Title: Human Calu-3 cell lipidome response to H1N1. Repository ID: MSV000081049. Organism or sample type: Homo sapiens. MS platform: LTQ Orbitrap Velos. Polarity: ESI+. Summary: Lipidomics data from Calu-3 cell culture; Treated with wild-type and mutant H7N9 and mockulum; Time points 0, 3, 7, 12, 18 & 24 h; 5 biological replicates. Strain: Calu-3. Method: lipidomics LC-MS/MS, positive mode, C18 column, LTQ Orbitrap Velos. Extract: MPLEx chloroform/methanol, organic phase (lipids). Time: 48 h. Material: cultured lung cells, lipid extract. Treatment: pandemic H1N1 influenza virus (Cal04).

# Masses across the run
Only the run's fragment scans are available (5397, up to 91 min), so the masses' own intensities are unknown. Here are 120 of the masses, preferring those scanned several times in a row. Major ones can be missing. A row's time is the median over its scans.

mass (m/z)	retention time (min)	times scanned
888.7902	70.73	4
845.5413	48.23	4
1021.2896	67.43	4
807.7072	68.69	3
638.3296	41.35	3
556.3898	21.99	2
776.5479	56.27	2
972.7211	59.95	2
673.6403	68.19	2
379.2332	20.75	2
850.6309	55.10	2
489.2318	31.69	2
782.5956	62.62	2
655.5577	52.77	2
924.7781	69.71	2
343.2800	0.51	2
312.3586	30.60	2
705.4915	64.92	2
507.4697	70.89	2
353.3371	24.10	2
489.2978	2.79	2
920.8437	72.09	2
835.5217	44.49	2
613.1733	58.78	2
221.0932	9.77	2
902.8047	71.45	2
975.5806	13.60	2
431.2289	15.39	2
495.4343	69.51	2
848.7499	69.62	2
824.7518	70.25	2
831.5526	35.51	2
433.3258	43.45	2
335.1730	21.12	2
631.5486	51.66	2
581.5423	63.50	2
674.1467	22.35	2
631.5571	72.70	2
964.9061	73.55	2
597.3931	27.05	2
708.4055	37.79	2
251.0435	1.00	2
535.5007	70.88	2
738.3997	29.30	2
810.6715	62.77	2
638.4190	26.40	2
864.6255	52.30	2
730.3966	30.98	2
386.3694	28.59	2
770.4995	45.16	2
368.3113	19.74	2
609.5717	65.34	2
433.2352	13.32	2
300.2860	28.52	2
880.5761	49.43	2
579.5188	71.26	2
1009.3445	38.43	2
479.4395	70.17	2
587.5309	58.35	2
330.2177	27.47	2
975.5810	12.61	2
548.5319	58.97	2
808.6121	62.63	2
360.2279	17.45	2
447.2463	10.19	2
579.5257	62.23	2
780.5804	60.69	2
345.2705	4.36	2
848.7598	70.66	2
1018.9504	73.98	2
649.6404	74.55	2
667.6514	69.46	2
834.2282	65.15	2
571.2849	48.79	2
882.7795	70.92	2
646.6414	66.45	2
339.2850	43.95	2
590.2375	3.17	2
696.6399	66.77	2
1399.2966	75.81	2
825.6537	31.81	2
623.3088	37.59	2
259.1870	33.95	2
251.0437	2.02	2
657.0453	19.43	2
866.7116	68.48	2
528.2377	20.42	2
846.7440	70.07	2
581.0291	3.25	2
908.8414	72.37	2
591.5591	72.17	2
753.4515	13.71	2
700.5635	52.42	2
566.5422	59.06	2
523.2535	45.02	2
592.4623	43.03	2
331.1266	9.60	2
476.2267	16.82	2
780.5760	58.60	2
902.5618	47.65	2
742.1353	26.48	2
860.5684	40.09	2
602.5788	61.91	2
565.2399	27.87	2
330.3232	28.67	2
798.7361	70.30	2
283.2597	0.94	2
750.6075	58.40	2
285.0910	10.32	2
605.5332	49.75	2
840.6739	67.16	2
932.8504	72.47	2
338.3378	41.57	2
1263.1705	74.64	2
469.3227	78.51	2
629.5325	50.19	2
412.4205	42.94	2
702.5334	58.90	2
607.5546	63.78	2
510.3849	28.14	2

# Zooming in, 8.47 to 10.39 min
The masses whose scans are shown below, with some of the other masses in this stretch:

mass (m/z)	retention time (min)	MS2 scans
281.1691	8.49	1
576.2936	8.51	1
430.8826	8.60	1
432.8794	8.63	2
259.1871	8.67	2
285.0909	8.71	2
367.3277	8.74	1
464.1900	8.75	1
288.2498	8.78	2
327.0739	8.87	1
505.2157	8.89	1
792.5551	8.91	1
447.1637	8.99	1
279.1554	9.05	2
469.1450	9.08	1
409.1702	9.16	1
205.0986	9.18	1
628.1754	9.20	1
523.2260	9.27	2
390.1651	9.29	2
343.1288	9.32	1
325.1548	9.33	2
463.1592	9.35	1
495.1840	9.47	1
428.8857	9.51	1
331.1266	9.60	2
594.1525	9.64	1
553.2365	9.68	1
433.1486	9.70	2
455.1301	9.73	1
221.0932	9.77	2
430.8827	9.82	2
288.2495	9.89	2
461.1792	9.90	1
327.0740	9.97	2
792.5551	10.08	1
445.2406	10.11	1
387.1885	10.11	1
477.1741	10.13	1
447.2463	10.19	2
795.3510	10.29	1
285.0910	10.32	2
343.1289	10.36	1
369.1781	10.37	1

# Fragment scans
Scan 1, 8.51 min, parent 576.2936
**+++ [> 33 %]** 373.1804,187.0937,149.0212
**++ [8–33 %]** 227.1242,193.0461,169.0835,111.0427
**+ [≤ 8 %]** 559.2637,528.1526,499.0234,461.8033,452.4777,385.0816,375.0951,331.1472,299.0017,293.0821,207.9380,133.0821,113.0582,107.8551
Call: No confident match or formula.

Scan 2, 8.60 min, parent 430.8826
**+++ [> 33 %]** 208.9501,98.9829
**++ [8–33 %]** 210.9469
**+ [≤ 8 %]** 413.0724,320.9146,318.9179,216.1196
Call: Likely inorganic or metal-containing ion. (p = 0.80)

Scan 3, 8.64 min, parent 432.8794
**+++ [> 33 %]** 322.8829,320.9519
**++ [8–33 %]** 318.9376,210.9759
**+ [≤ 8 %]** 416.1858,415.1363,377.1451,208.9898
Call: Likely inorganic or metal-containing ion. A better scan would help confirm this. (p = 0.77)

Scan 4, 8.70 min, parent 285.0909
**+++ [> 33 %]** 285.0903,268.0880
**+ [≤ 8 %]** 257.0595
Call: Ranked ion formulas (unconfirmed): C20H13O2+, score 0.80; C12H17N2O4S+, score 0.19. Top candidate: [M+H]+ of C20H12O2.

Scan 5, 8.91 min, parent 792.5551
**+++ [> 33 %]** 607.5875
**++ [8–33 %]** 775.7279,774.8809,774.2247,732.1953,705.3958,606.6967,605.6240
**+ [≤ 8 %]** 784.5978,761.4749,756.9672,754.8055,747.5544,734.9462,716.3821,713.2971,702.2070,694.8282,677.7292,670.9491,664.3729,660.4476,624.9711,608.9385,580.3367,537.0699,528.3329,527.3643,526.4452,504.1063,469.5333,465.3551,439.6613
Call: Best ion formula, uncertain: C45H79NO8P+.

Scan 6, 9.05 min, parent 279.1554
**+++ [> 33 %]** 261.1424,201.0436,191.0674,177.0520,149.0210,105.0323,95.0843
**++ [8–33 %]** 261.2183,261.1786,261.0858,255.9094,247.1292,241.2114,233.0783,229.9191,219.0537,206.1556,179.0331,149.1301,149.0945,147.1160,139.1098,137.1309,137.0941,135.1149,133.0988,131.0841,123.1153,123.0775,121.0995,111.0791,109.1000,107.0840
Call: Neutral losses: CH4O to 247.1292.

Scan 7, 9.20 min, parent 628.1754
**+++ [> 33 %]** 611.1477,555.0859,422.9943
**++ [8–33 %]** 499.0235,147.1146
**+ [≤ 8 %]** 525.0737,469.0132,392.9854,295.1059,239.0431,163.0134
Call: Neutral losses: NH3 to 611.1477. Ranked ion formulas (unconfirmed): C27H31N3NaO13+, score 0.15.

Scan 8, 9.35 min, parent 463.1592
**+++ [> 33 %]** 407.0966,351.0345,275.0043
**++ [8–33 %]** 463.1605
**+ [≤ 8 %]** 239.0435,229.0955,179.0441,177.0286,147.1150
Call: Neutral losses: C4H8 to 407.0966. Ranked ion formulas (unconfirmed): C22H24N4NaO6+, score 0.10.

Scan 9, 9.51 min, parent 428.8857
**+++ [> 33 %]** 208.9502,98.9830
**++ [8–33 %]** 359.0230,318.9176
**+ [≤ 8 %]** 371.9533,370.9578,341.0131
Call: Likely inorganic or metal-containing ion. (p = 0.80)

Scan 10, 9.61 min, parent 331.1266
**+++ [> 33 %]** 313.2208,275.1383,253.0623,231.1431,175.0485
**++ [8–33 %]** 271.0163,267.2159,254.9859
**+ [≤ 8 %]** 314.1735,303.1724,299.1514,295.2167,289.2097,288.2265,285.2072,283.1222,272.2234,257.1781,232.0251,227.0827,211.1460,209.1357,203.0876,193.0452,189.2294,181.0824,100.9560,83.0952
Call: Best ion formula, uncertain: C15H20N2NaO5+. (p = 0.68).
Annotated peaks:
- 175.0485 = C7H8N2NaO2+ (C8H12O3 lost)
- 181.0824 = C5H13N2O5+ (C10H7Na lost)
- 227.0827 = C13H11N2O2+

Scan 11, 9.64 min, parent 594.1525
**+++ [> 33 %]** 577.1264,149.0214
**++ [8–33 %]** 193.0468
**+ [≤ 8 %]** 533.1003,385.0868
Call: Neutral losses: NH3 to 577.1264. Ranked ion formulas (unconfirmed): C23H27F3N3O12+, score 0.20.

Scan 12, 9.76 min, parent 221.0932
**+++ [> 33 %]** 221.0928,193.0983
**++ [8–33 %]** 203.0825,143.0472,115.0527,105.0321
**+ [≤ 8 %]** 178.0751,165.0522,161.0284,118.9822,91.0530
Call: Neutral losses: H2O to 203.0825, CO to 193.0983, C6H6 to 143.0472. Ranked ion formulas (unconfirmed): C14H14NaO+, score 0.13.

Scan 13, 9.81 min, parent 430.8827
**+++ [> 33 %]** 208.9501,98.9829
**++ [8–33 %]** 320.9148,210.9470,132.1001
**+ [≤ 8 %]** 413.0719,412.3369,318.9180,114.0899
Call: Likely inorganic or metal-containing ion. (p = 0.80)

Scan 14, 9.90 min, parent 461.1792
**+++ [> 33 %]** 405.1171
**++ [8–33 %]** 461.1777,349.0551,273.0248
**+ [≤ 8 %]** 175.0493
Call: Neutral losses: C4H8 to 405.1171. Ranked ion formulas (unconfirmed): C23H26N4NaO5+, score 0.09.

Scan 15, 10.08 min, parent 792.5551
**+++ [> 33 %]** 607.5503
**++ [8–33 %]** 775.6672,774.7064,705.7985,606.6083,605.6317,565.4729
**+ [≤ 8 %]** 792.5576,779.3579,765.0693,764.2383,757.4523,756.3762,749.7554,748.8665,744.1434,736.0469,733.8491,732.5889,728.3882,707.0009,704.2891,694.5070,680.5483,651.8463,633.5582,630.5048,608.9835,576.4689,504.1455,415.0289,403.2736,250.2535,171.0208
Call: Best ion formula, uncertain: C45H79NO8P+. (p = 0.58).
Annotated peaks:
- 565.4729 = C35H66O3P+
- 606.6083 = C44H78+•
- 792.5576 = precursor

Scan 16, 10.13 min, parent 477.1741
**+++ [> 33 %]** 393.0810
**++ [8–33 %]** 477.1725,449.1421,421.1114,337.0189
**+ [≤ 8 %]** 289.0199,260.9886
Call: Neutral losses: C2H4 to 449.1421, C4H8 to 421.1114. Ranked ion formulas (unconfirmed): C24H29O10+, score 0.36.

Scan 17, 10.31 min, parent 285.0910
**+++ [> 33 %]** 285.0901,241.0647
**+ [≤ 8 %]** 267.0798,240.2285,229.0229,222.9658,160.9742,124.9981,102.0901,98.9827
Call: Ranked ion formulas (unconfirmed): C20H13O2+, score 0.81; C12H17N2O4S+, score 0.14. Top candidate: [M+H]+ of C20H12O2.

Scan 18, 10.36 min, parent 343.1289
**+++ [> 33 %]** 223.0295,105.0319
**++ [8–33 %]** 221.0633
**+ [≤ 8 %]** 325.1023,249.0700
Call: Best ion formula, uncertain: C18H19N2O5+. A better scan would help confirm this. Much of the strong signal is not assigned to this ion.

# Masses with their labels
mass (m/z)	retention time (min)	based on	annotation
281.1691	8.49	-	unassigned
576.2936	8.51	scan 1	unassigned
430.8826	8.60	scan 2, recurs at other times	probably an inorganic or metal-containing ion (perhaps background, or a peak's tail)
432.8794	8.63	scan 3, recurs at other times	probably an inorganic or metal-containing ion (perhaps background, or a peak's tail)
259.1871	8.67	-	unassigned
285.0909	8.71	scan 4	unassigned
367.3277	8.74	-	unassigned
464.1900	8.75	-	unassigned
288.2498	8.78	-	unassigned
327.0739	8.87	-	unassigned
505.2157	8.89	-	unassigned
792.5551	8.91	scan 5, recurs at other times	tentatively C45H79NO8P+ (perhaps background, or a peak's tail)
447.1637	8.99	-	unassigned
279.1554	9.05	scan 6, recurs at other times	unassigned (perhaps background, or a peak's tail)
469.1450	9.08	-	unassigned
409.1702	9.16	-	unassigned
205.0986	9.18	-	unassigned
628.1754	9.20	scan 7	unassigned
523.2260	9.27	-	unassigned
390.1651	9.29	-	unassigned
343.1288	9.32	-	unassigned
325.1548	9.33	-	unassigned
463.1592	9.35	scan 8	unassigned
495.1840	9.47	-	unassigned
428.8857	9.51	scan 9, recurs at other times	probably an inorganic or metal-containing ion (perhaps background, or a peak's tail)
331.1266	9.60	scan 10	tentatively C15H20N2NaO5+
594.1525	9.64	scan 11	unassigned
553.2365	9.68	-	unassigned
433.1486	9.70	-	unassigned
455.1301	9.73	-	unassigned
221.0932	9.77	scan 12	unassigned
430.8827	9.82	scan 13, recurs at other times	probably an inorganic or metal-containing ion (perhaps background, or a peak's tail)
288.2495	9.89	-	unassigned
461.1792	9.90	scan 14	unassigned
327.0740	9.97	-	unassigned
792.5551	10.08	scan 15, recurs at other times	tentatively C45H79NO8P+ (perhaps background, or a peak's tail)
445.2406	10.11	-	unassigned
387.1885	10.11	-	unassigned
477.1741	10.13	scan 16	unassigned
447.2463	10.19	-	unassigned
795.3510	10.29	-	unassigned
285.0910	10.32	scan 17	unassigned
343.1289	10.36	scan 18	tentatively C18H19N2O5+ (the spectrum may be mixed)
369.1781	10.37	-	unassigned